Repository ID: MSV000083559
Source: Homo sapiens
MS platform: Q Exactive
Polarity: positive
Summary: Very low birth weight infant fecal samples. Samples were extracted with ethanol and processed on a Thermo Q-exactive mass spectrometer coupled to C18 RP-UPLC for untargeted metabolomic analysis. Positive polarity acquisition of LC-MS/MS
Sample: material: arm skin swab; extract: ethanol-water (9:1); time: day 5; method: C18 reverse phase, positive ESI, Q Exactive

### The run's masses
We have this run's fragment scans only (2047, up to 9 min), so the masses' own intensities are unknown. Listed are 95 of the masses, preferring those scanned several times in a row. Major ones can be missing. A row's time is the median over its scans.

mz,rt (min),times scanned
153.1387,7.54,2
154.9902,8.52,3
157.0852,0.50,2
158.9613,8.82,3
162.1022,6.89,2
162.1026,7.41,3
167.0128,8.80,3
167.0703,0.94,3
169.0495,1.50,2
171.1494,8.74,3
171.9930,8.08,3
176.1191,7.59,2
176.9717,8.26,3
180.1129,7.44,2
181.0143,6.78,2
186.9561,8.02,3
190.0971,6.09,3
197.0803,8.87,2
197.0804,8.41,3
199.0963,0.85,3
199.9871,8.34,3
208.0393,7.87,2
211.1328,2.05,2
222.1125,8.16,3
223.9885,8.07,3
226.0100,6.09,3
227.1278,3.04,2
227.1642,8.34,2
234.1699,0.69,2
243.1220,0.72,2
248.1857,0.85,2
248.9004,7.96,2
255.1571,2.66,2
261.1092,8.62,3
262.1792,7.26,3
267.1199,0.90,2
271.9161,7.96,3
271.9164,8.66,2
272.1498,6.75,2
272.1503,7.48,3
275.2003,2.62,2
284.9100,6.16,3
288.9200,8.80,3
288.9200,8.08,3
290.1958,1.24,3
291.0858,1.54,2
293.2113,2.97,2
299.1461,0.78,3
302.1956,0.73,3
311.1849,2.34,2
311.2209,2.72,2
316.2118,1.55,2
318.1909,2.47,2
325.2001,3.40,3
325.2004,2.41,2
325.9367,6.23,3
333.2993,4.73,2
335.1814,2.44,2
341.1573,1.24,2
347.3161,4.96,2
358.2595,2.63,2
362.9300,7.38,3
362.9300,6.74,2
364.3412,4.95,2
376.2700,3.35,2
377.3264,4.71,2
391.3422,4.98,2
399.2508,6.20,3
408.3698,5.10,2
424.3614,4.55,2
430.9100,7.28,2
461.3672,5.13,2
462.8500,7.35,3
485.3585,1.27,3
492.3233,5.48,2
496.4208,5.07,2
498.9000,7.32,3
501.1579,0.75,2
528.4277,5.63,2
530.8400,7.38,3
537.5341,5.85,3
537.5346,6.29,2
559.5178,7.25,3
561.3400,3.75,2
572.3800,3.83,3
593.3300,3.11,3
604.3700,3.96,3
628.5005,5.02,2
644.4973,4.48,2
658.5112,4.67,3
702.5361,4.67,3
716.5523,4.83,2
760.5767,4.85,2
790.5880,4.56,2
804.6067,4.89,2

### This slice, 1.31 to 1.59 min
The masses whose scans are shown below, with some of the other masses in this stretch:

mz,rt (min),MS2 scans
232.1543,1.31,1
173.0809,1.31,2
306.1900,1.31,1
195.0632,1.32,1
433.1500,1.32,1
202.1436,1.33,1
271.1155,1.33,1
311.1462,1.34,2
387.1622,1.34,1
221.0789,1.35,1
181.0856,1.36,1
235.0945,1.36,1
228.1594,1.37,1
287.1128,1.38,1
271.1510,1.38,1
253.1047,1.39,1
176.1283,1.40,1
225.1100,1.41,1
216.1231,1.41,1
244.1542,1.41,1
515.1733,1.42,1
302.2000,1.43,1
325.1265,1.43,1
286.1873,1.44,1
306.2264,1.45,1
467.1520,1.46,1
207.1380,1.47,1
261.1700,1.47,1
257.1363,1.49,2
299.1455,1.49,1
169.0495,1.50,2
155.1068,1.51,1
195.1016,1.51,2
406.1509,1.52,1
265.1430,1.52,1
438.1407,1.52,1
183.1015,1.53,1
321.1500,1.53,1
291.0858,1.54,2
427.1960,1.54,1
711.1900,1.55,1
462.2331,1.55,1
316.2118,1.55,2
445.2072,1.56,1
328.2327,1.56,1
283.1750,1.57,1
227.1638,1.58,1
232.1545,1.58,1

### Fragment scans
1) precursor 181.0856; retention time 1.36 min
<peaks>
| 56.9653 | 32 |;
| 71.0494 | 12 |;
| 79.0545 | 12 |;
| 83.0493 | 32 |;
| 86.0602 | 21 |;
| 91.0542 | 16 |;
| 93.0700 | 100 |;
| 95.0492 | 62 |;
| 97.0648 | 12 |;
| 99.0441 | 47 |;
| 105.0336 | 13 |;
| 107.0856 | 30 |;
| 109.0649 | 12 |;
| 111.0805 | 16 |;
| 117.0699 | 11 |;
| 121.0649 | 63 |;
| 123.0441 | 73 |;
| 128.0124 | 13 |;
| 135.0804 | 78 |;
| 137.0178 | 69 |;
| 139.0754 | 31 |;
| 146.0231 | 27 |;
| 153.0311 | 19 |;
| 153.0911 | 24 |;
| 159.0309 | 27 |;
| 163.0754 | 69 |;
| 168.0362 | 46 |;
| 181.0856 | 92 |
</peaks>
The ion is C10H13O3+. (p = 1.00).
Peak formulas, by exact mass: 181.0856: precursor; 163.0754: C10H11O2+ (loss of H2O); 153.0911: C9H13O2+ (loss of CO); 139.0754: C8H11O2+ (loss of C2H2O); 135.0804: C9H11O+ (loss of CH2O2); 123.0441: C7H7O2+ (loss of C3H6O); 121.0649: C8H9O+ (loss of C2H4O2); 117.0699: C9H9+ (loss of CH2O2 + H2O); 111.0805: C7H11O+ (loss of C3H2O2); 109.0649: C7H9O+ (loss of C3H4O2); 107.0856: C8H11+ (loss of C2H2O3); 105.0336: C7H5O+ (loss of C3H8O2); 99.0441: C5H7O2+ (loss of C5H6O); 97.0648: C6H9O+ (loss of C4H4O2); 95.0492: C6H7O+ (loss of C4H6O2); 93.0700: C7H9+ (loss of C3H4O3); 91.0542: C7H7+ (loss of C3H6O3); 83.0493: C5H7O+ (loss of C5H6O2); 79.0545: C6H7+ (loss of C4H6O3); 71.0494: C4H7O+ (loss of C6H6O2)

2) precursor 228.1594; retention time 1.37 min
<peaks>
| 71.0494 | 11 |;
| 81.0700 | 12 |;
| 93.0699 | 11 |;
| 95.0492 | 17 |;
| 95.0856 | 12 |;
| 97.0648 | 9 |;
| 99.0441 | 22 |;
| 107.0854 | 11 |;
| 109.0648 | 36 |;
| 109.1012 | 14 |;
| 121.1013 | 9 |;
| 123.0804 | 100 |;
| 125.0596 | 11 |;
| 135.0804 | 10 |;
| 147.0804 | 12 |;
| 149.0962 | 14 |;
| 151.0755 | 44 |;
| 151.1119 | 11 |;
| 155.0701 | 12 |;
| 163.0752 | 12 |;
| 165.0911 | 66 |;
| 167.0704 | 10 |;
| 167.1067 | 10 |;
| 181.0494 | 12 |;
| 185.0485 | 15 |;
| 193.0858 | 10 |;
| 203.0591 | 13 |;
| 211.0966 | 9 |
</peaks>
Likely formula C12H18O3 ([M+NH4]+, ion C12H22NO3+). (p = 0.93).
Peak formulas, by exact mass: 167.1067: C10H15O2+ (loss of C2H7NO); 165.0911: C10H13O2+; 155.0701: C8H11O3+ (loss of C4H11N); 151.1119: C10H15O+ (loss of C2H7NO2); 151.0755: C9H11O2+; 149.0962: C10H13O+; 147.0804: C10H11O+; 135.0804: C9H11O+; 125.0596: C7H9O2+ (loss of C5H13NO); 109.1012: C8H13+ (loss of C4H9NO3); 109.0648: C7H9O+ (loss of C5H13NO2); 107.0854: C8H11+ (loss of C4H11NO3); 99.0441: C5H7O2+ (loss of C7H15NO); 97.0648: C6H9O+ (loss of C6H13NO2); 95.0856: C7H11+ (loss of C5H11NO3); 95.0492: C6H7O+ (loss of C6H15NO2); 93.0699: C7H9+ (loss of C5H13NO3); 81.0700: C6H9+ (loss of C6H13NO3); 71.0494: C4H7O+ (loss of C8H15NO2)

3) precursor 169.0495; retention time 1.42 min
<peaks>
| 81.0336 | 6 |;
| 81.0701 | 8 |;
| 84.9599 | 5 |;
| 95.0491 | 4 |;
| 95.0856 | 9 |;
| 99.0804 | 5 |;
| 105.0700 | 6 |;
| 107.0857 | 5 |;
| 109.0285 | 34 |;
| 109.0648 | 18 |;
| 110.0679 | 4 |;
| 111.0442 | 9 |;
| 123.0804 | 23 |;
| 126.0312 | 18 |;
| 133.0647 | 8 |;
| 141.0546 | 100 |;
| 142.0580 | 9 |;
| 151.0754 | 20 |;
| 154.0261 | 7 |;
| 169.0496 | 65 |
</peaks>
Likely formula C8H8O4 ([M+H]+, ion C8H9O4+). (p = 0.96).
Structure candidates for C8H8O4 [M+H]+, most likely first: 2,6-Dimethoxyquinone, COC1=CC(=O)C=C(OC)C1=O, p=18%; 2,5-Dimethoxy-1,4-benzoquinone, COC1=CC(=O)C(OC)=CC1=O, p=14%; 4,5-dimethoxycyclohexa-3,5-diene-1,2-dione, COC1=CC(=O)C(=O)C=C1OC, p=5%; 3,5-dimethoxycyclohexa-3,5-diene-1,2-dione, COC1=CC(=O)C(=O)C(OC)=C1, p=4%; not listed, p=59%
Peak formulas, by exact mass: 169.0496: precursor; 141.0546: C7H9O3+ (loss of CO); 126.0312: C6H6O3+•; 111.0442: C6H7O2+ (loss of C2H2O2); 109.0285: C6H5O2+ (loss of C2H4O2); 95.0491: C6H7O+ (loss of C2H2O3); 81.0701: C6H9+ (loss of C2O4); 81.0336: C5H5O+ (loss of C3H4O3)

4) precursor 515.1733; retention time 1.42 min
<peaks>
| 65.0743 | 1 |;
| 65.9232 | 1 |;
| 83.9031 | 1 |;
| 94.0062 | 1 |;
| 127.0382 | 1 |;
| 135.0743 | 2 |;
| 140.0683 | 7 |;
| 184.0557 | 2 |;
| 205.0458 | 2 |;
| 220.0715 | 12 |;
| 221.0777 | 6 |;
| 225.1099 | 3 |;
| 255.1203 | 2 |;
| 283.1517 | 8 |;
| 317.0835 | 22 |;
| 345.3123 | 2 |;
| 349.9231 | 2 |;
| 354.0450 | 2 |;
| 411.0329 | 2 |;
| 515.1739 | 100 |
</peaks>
Tentative composition C21H32NaO13+. (p = 0.68).
Peak formulas, by exact mass: 515.1739: precursor; 317.0835: C11H18NaO9+ (loss of C10H14O4); 283.1517: C13H24NaO5+; 255.1203: C11H20NaO5+; 225.1099: C10H18NaO4+; 221.0777: C10H14NaO4+; 220.0715: C10H13NaO4+•; 127.0382: C6H7O3+

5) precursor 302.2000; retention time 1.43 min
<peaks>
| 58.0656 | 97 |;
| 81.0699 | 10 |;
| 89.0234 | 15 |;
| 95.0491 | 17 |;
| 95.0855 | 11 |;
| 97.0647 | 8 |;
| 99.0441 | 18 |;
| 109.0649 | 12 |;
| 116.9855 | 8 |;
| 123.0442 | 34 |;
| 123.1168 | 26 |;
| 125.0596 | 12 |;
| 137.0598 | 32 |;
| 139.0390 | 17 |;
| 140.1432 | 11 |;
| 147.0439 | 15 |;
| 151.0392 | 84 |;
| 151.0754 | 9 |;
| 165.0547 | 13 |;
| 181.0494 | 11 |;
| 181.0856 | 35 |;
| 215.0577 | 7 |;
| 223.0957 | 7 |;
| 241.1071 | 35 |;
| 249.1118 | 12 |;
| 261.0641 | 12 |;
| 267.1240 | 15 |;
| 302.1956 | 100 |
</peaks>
Low-mass fragments fit 140.1432 C9H18N+, 123.1168 C9H15+, 95.0855 C7H11+, 89.0234 C3H5O3+, 81.0699 C6H9+, 58.0656 C3H8N+. Formula: undetermined. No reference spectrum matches.

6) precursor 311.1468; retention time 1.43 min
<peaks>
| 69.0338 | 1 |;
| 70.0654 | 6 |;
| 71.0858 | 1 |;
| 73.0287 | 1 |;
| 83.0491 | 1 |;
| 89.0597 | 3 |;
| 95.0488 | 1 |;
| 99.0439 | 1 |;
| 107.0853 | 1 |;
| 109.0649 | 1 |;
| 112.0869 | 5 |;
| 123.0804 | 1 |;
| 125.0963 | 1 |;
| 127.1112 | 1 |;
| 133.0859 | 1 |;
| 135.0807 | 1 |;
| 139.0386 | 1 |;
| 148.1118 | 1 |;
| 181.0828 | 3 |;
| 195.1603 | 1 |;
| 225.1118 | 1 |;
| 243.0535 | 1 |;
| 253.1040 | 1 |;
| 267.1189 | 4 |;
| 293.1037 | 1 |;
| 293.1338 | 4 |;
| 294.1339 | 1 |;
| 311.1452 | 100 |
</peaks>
Low-mass fragments fit 148.1118 C10H14N+, 135.0807 C9H11O+, 107.0853 C8H11+, 89.0597 C4H9O2+, 73.0287 C3H5O2+, 71.0858 C5H11+, 70.0654 C4H8N+, 69.0338 C4H5O+. Often a marker: 89.0597 (polyethylene glycol unit), 70.0654 (proline immonium); isomers are possible. Formula: undetermined. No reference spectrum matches.

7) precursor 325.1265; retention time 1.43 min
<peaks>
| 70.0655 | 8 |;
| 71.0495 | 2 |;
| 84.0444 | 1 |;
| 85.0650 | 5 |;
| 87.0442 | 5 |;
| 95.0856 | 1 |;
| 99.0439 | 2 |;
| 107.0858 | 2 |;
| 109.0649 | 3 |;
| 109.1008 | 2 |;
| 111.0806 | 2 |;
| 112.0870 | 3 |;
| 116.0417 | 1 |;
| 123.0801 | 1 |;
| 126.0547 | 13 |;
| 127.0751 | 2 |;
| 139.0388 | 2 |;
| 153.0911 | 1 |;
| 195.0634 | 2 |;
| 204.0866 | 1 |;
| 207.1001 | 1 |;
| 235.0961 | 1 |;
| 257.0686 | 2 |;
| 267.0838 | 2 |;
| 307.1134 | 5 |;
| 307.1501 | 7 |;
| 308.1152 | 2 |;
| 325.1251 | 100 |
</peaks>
Low-mass fragments fit 109.1008 C8H13+, 107.0858 C8H11+, 95.0856 C7H11+, 87.0442 C4H7O2+, 85.0650 C5H9O+, 84.0444 C4H6NO+, 71.0495 C4H7O+, 70.0655 C4H8N+. Often a marker: 70.0655 (proline immonium); isomers are possible. Formula: undetermined. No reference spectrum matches.

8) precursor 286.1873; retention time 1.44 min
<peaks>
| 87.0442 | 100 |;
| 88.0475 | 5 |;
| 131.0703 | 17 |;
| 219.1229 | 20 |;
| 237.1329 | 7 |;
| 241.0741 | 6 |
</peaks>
Tentative composition C11H28NO7+. A better scan would help confirm this. (p = 0.55).
Peak formulas, by exact mass: 237.1329: C10H21O6+; 219.1229: C10H19O5+; 131.0703: C6H11O3+; 87.0442: C4H7O2+

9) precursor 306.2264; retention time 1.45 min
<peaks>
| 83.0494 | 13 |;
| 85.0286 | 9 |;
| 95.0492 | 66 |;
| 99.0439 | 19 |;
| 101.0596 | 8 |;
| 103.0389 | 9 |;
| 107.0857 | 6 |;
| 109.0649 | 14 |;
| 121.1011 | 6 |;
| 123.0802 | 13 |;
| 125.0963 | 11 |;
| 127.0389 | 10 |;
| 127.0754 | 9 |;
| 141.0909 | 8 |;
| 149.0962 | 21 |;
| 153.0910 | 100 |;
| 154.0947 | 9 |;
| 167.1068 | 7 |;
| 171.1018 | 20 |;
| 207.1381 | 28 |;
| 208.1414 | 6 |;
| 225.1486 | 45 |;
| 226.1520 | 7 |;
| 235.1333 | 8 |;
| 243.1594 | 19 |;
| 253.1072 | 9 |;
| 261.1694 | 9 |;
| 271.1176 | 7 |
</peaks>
Tentative composition C15H32NO5+. (p = 0.69).
Peak formulas, by exact mass: 261.1694: C13H25O5+ (loss of C2H7N); 243.1594: C13H23O4+; 225.1486: C13H21O3+; 207.1381: C13H19O2+; 167.1068: C10H15O2+; 153.0910: C9H13O2+; 149.0962: C10H13O+; 141.0909: C8H13O2+; 127.0754: C7H11O2+; 127.0389: C6H7O3+; 109.0649: C7H9O+; 107.0857: C8H11+; 103.0389: C4H7O3+; 101.0596: C5H9O2+; 99.0439: C5H7O2+; 95.0492: C6H7O+; 85.0286: C4H5O2+; 83.0494: C5H7O+

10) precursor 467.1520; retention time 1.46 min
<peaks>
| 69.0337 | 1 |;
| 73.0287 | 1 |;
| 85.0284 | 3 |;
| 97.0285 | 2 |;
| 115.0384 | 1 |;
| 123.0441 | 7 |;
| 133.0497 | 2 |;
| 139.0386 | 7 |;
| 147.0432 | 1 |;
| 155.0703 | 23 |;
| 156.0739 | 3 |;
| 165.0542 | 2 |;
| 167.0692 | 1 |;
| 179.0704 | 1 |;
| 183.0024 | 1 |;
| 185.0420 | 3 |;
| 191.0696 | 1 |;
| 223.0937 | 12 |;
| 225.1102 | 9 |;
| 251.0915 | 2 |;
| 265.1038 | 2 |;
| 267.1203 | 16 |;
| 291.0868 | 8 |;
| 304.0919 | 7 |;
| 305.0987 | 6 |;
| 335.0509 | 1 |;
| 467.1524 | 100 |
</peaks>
Tentative composition C20H28NaO11+. A better scan would help confirm this. (p = 0.83).
Structure candidates for C20H28O11 [M+Na]+, most likely first: C=CC1C(OC2OC(CO)C(O)C(O)C2O)OC=C(C(=O)OC)C1C=CCC(=O)OC, p=10%; not listed, p=90%
Peak formulas, by exact mass: 467.1524: precursor; 305.0987: C14H18NaO6+ (loss of C6H10O5); 304.0919: C14H17NaO6+•; 291.0868: C15H15O6+; 267.1203: C12H20NaO5+; 265.1038: C12H18NaO5+; 251.0915: C13H15O5+; 225.1102: C10H18NaO4+; 223.0937: C10H16NaO4+; 191.0696: C11H11O3+; 185.0420: C6H10NaO5+; 179.0704: C10H11O3+; 165.0542: C9H9O3+; 155.0703: C8H11O3+; 147.0432: C9H7O2+; 139.0386: C7H7O3+; 133.0497: C5H9O4+; 123.0441: C7H7O2+; 115.0384: C5H7O3+; 97.0285: C5H5O2+; 85.0284: C4H5O2+; 73.0287: C3H5O2+; 69.0337: C4H5O+

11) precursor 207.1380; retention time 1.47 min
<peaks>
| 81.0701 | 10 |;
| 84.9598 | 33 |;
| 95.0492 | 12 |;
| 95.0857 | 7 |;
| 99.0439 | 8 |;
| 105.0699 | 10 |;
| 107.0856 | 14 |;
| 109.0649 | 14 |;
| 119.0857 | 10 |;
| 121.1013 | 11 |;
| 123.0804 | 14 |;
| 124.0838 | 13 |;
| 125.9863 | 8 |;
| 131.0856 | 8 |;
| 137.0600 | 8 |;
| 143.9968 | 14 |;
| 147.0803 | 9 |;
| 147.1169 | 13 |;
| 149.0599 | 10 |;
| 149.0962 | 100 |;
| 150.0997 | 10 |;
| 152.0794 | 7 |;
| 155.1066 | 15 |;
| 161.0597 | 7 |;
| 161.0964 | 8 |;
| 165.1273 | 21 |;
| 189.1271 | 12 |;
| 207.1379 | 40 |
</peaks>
The ion is C13H19O2+. (p = 1.00).
Peak formulas, by exact mass: 207.1379: precursor; 189.1271: C13H17O+ (loss of H2O); 165.1273: C11H17O+ (loss of C2H2O); 161.0964: C11H13O+ (loss of C2H6O); 155.1066: C9H15O2+ (loss of C4H4); 149.0962: C10H13O+ (loss of C3H6O); 149.0599: C9H9O2+ (loss of C4H10); 147.1169: C11H15+ (loss of C2H4O2); 147.0803: C10H11O+ (loss of C3H8O); 137.0600: C8H9O2+ (loss of C5H10); 131.0856: C10H11+ (loss of C3H8O2); 119.0857: C9H11+ (loss of C4H8O2); 109.0649: C7H9O+ (loss of C6H10O); 107.0856: C8H11+ (loss of C5H8O2); 105.0699: C8H9+ (loss of C5H10O2); 99.0439: C5H7O2+ (loss of C8H12); 95.0857: C7H11+ (loss of C6H8O2); 95.0492: C6H7O+ (loss of C7H12O); 81.0701: C6H9+ (loss of C7H10O2)

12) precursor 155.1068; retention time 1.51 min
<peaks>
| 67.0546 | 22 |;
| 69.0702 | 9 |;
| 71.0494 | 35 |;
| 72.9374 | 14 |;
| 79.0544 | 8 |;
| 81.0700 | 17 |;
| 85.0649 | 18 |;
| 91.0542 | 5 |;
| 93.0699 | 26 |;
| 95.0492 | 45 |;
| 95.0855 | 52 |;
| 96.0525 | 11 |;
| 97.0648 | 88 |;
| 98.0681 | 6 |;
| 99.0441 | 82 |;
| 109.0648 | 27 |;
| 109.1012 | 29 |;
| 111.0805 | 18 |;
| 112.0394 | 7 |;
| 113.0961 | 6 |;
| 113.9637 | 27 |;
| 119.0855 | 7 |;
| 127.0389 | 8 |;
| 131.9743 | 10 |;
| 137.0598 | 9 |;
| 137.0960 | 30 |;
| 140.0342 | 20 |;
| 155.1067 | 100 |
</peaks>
The ion is C9H15O2+. (p = 1.00).
Peak formulas, by exact mass: 155.1067: precursor; 137.0960: C9H13O+ (loss of H2O); 119.0855: C9H11+ (loss of 2 H2O); 113.0961: C7H13O+ (loss of C2H2O); 111.0805: C7H11O+ (loss of C2H4O); 109.1012: C8H13+ (loss of CH2O2); 109.0648: C7H9O+ (loss of C2H6O); 99.0441: C5H7O2+ (loss of C4H8); 97.0648: C6H9O+ (loss of C3H6O); 95.0855: C7H11+ (loss of C2H4O2); 95.0492: C6H7O+ (loss of C3H8O); 93.0699: C7H9+ (loss of C2H6O2); 91.0542: C7H7+; 85.0649: C5H9O+ (loss of C4H6O); 81.0700: C6H9+ (loss of C3H6O2); 79.0544: C6H7+ (loss of C3H8O2); 71.0494: C4H7O+ (loss of C5H8O); 69.0702: C5H9+ (loss of C4H6O2); 67.0546: C5H7+ (loss of C4H8O2)

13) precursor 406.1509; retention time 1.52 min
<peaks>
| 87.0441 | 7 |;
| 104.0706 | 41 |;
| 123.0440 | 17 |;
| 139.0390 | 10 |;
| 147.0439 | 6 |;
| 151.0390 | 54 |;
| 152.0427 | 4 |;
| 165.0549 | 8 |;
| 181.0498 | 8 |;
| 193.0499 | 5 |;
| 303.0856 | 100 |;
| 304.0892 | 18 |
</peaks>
Likely formula C20H23NO8 ([M+H]+, ion C20H24NO8+). (p = 0.95). Likely class: Flavonoids.
Structure candidates for C20H23NO8 [M+H]+, most likely first: O=C(O)CCCNCc1c(O)cc(O)c2c1OC(c1ccc(O)c(O)c1)C(O)C2 (in silico), p=20%; not listed, p=80%
Peak formulas, by exact mass: 303.0856: C16H15O6+ (loss of C4H9NO2); 193.0499: C10H9O4+; 181.0498: C9H9O4+; 165.0549: C9H9O3+; 151.0390: C8H7O3+; 147.0439: C9H7O2+; 139.0390: C7H7O3+; 123.0440: C7H7O2+; 104.0706: C4H10NO2+; 87.0441: C4H7O2+

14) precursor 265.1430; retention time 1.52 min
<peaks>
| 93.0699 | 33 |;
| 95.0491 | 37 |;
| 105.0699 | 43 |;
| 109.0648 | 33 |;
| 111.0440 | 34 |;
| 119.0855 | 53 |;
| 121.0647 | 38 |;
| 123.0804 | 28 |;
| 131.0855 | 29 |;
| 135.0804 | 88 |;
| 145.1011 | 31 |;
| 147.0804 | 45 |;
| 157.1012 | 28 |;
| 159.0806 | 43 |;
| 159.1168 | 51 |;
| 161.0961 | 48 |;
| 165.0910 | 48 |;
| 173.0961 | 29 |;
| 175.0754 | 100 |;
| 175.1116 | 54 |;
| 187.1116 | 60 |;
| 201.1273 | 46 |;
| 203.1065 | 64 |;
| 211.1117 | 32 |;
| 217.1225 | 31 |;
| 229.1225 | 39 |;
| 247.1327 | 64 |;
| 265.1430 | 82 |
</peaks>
The ion is C15H21O4+. (p = 1.00).
Peak formulas, by exact mass: 265.1430: precursor; 247.1327: C15H19O3+ (loss of H2O); 229.1225: C15H17O2+ (loss of 2 H2O); 217.1225: C14H17O2+ (loss of CH4O2); 211.1117: C15H15O+ (loss of 3 H2O); 203.1065: C13H15O2+ (loss of C2H6O2); 201.1273: C14H17O+ (loss of CH2O2 + H2O); 187.1116: C13H15O+ (loss of C2H6O3); 175.1116: C12H15O+ (loss of C3H6O3); 175.0754: C11H11O2+ (loss of C4H10O2); 173.0961: C12H13O+ (loss of C3H8O3); 165.0910: C10H13O2+ (loss of C5H8O2); 161.0961: C11H13O+ (loss of C4H8O3); 159.1168: C12H15+ (loss of C3H6O4); 159.0806: C11H11O+ (loss of C4H10O3); 157.1012: C12H13+ (loss of C3H8O4); 147.0804: C10H11O+ (loss of C5H10O3); 145.1011: C11H13+ (loss of C4H8O4); 135.0804: C9H11O+ (loss of C6H10O3); 131.0855: C10H11+ (loss of C5H10O4); 121.0647: C8H9O+ (loss of C7H12O3); 119.0855: C9H11+ (loss of C6H10O4); 111.0440: C6H7O2+ (loss of C9H14O2); 109.0648: C7H9O+ (loss of C8H12O3); 105.0699: C8H9+ (loss of C7H12O4); 95.0491: C6H7O+ (loss of C9H14O3); 93.0699: C7H9+ (loss of C8H12O4)

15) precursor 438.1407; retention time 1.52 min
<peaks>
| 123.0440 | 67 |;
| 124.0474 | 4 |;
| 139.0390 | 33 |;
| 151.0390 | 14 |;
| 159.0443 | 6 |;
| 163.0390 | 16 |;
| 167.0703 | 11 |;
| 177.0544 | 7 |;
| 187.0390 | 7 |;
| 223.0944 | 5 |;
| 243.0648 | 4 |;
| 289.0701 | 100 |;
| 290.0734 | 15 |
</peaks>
Likely formula C20H20O10 ([M+NH4]+, ion C20H24NO10+). (p = 0.99). Likely class: Flavonoids.
Peak formulas, by exact mass: 289.0701: C15H13O6+ (loss of C5H11NO4); 243.0648: C14H11O4+ (loss of C6H13NO6); 187.0390: C11H7O3+; 177.0544: C10H9O3+; 167.0703: C9H11O3+; 163.0390: C9H7O3+; 159.0443: C10H7O2+; 151.0390: C8H7O3+; 139.0390: C7H7O3+; 123.0440: C7H7O2+

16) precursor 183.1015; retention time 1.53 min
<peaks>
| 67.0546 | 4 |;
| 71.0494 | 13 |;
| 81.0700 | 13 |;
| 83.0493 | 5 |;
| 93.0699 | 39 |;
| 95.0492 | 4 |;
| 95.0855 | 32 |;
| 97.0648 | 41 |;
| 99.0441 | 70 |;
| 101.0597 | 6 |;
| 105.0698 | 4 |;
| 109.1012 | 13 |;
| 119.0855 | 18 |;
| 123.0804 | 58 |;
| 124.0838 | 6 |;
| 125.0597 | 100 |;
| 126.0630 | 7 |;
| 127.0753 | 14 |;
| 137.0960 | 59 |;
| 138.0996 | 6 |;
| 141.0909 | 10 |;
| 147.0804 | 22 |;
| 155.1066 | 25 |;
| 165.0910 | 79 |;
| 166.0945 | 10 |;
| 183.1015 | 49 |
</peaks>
The ion is C10H15O3+. (p = 1.00).
Peak formulas, by exact mass: 183.1015: precursor; 165.0910: C10H13O2+ (loss of H2O); 155.1066: C9H15O2+ (loss of CO); 147.0804: C10H11O+ (loss of 2 H2O); 141.0909: C8H13O2+ (loss of C2H2O); 137.0960: C9H13O+ (loss of CH2O2); 127.0753: C7H11O2+ (loss of C3H4O); 125.0597: C7H9O2+ (loss of C3H6O); 119.0855: C9H11+ (loss of CH2O2 + H2O); 109.1012: C8H13+ (loss of C2H2O3); 105.0698: C8H9+ (loss of C2H6O3); 101.0597: C5H9O2+ (loss of C5H6O); 99.0441: C5H7O2+ (loss of C5H8O); 97.0648: C6H9O+ (loss of C4H6O2); 95.0855: C7H11+ (loss of C3H4O3); 95.0492: C6H7O+ (loss of C4H8O2); 93.0699: C7H9+ (loss of C3H6O3); 83.0493: C5H7O+ (loss of C5H8O2); 81.0700: C6H9+ (loss of C4H6O3); 71.0494: C4H7O+ (loss of C6H8O2); 67.0546: C5H7+ (loss of C5H8O3)

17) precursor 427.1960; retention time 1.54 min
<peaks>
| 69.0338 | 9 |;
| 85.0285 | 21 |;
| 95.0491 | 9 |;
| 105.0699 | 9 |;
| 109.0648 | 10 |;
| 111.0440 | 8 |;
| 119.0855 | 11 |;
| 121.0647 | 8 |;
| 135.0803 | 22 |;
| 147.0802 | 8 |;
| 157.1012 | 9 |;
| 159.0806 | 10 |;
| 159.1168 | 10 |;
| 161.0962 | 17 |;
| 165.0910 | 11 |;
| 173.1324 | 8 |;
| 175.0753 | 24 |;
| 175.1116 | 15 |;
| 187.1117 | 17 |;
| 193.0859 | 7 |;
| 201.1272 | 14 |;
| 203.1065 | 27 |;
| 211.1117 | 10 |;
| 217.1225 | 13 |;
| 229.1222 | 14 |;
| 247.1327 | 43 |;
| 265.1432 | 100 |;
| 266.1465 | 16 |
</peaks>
Likely formula C21H30O9 ([M+H]+, ion C21H31O9+). (p = 0.95).
Peak formulas, by exact mass: 265.1432: C15H21O4+ (loss of C6H10O5); 247.1327: C15H19O3+ (loss of C6H12O6); 229.1222: C15H17O2+ (loss of C6H14O7); 217.1225: C14H17O2+; 211.1117: C15H15O+; 203.1065: C13H15O2+; 201.1272: C14H17O+; 193.0859: C11H13O3+; 187.1117: C13H15O+; 175.1116: C12H15O+; 175.0753: C11H11O2+; 173.1324: C13H17+; 165.0910: C10H13O2+; 161.0962: C11H13O+; 159.1168: C12H15+; 159.0806: C11H11O+; 157.1012: C12H13+; 147.0802: C10H11O+; 135.0803: C9H11O+; 121.0647: C8H9O+; 119.0855: C9H11+; 111.0440: C6H7O2+; 109.0648: C7H9O+; 105.0699: C8H9+; 95.0491: C6H7O+; 85.0285: C4H5O2+; 69.0338: C4H5O+

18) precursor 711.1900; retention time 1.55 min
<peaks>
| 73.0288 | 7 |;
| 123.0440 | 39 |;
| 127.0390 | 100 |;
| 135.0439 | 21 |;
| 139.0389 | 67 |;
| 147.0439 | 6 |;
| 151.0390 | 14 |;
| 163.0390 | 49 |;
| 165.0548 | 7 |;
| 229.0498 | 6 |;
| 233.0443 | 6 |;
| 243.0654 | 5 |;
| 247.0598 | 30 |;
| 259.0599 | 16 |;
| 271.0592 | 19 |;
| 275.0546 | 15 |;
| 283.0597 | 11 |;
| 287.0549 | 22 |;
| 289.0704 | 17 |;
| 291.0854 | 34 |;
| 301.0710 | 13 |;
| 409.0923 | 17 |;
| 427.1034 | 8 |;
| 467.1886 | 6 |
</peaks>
Likely formula C35H34O16 ([M+H]+, ion C35H35O16+). (p = 0.97). Likely class: Flavonoids.
Structure candidates for C35H34O16 [M+H]+, most likely first: Oc1cc(O)c2c(c1)OC(c1ccc(O)c(O)c1)C(OC1OCC(O)C(O)C1O)C2c1c(O)cc(O)c2c1OC(c1ccc(O)c(O)c1)C(O)C2 (in silico), p=16%; Oc1cc(O)c2c(c1)OC(c1ccc(O)c(O)c1)C(O)C2c1c(OC2OCC(O)C(O)C2O)cc(O)c2c1OC(c1ccc(O)c(O)c1)C(O)C2, p=6%; not listed, p=78%
Peak formulas, by exact mass: 427.1034: C22H19O9+; 409.0923: C22H17O8+; 301.0710: C16H13O6+; 291.0854: C15H15O6+; 289.0704: C15H13O6+; 287.0549: C15H11O6+; 283.0597: C16H11O5+; 275.0546: C14H11O6+; 271.0592: C15H11O5+; 259.0599: C14H11O5+; 247.0598: C13H11O5+; 243.0654: C14H11O4+; 233.0443: C12H9O5+; 229.0498: C13H9O4+; 165.0548: C9H9O3+; 163.0390: C9H7O3+; 151.0390: C8H7O3+; 147.0439: C9H7O2+; 139.0389: C7H7O3+; 135.0439: C8H7O2+; 127.0390: C6H7O3+; 123.0440: C7H7O2+; 73.0288: C3H5O2+

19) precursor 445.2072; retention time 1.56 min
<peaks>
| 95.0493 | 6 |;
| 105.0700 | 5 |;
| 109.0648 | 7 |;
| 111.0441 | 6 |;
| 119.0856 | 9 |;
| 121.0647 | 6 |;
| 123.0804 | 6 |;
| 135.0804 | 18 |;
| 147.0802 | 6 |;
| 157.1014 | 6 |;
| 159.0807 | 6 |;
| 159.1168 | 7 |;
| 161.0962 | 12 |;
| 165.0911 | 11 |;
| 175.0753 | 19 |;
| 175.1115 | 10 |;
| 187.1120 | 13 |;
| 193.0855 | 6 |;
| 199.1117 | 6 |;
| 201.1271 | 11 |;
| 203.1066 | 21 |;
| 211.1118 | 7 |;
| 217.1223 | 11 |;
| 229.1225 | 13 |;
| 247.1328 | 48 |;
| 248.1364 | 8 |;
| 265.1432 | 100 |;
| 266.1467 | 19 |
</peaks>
[M+H]+ of C21H32O10; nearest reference CC(C=CC1(O)C2(C)COC1(C)CC(OC1OC(CO)C(O)C(O)C1O)C2)=CC(=O)O, or a close isomer.
Peak formulas, by exact mass: 265.1432: C15H21O4+ (loss of C6H12O6); 247.1328: C15H19O3+ (loss of C6H14O7); 229.1225: C15H17O2+; 217.1223: C14H17O2+; 211.1118: C15H15O+; 201.1271: C14H17O+; 199.1117: C14H15O+; 193.0855: C11H13O3+; 187.1120: C13H15O+; 175.0753: C11H11O2+; 161.0962: C11H13O+; 159.1168: C12H15+; 159.0807: C11H11O+; 157.1014: C12H13+; 147.0802: C10H11O+; 135.0804: C9H11O+; 121.0647: C8H9O+; 119.0856: C9H11+; 111.0441: C6H7O2+; 105.0700: C8H9+; 95.0493: C6H7O+

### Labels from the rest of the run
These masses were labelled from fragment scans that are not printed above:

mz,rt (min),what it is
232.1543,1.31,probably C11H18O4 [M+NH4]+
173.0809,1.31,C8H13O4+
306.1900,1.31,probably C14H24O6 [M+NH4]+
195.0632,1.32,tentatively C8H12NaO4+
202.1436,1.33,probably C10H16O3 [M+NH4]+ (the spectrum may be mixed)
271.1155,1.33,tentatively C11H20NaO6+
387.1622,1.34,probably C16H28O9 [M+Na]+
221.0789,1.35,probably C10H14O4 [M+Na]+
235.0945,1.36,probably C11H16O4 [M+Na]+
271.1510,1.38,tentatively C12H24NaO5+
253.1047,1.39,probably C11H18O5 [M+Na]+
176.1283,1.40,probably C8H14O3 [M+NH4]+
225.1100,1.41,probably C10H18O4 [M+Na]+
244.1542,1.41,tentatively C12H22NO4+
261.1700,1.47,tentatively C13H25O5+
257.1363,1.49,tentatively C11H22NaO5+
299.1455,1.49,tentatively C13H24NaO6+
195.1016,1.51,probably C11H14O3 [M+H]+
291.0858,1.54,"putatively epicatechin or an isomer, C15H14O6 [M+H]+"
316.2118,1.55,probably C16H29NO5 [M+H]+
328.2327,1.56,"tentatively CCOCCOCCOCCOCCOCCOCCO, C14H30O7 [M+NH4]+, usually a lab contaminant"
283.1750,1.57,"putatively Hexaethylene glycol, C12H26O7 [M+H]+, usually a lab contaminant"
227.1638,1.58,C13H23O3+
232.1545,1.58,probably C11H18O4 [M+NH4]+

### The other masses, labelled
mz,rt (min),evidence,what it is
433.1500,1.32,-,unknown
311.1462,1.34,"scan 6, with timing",probably [M+Na]+ of the molecule that gives 306.1900 (C14H24O6)
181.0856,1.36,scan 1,C10H13O3+
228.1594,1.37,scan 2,probably C12H18O3 [M+NH4]+
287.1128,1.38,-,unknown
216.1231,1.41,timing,probably [M+NH4]+ of the molecule that gives 221.0789 (C10H14O4)
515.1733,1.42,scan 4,tentatively C21H32NaO13+
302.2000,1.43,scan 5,unknown
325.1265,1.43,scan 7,unknown
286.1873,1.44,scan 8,tentatively C11H28NO7+
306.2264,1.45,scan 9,tentatively C15H32NO5+
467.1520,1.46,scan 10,tentatively C20H28NaO11+
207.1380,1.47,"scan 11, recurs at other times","C13H19O2+ (perhaps background, or a peak's tail)"
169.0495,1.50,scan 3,probably C8H8O4 [M+H]+
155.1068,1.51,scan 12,C9H15O2+
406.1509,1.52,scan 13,probably C20H23NO8 [M+H]+
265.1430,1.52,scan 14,C15H21O4+
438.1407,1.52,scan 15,probably C20H20O10 [M+NH4]+
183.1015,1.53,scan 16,C10H15O3+
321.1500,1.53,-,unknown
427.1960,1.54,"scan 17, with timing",probably [M+H-H2O]+ of the molecule that gives 445.2072 (C21H32O10)
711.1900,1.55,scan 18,probably C35H34O16 [M+H]+
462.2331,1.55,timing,probably [M+NH4]+ of the molecule that gives 445.2072 (C21H32O10)
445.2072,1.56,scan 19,"tentatively CC(C=CC1(O)C2(C)COC1(C)CC(OC1OC(CO)C(O)C(O)C1O)C2)=CC(=O)O or an isomer, C21H32O10 [M+H]+"

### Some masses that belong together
- At 1.31 min, 2 masses probably come from one molecule, C14H24O6: 306.1900 [M+NH4]+ and 311.1462 [M+Na]+.
- At 1.35 min, 2 masses probably come from one molecule, C10H14O4: 221.0789 [M+Na]+ and 216.1231 [M+NH4]+.
- At 1.56 min, 3 masses probably come from one molecule, tentatively CC(C=CC1(O)C2(C)COC1(C)CC(OC1OC(CO)C(O)C(O)C1O)C2)=CC(=O)O or an isomer (C21H32O10): 445.2072 [M+H]+, 462.2331 [M+NH4]+ and 427.1960 [M+H-H2O]+.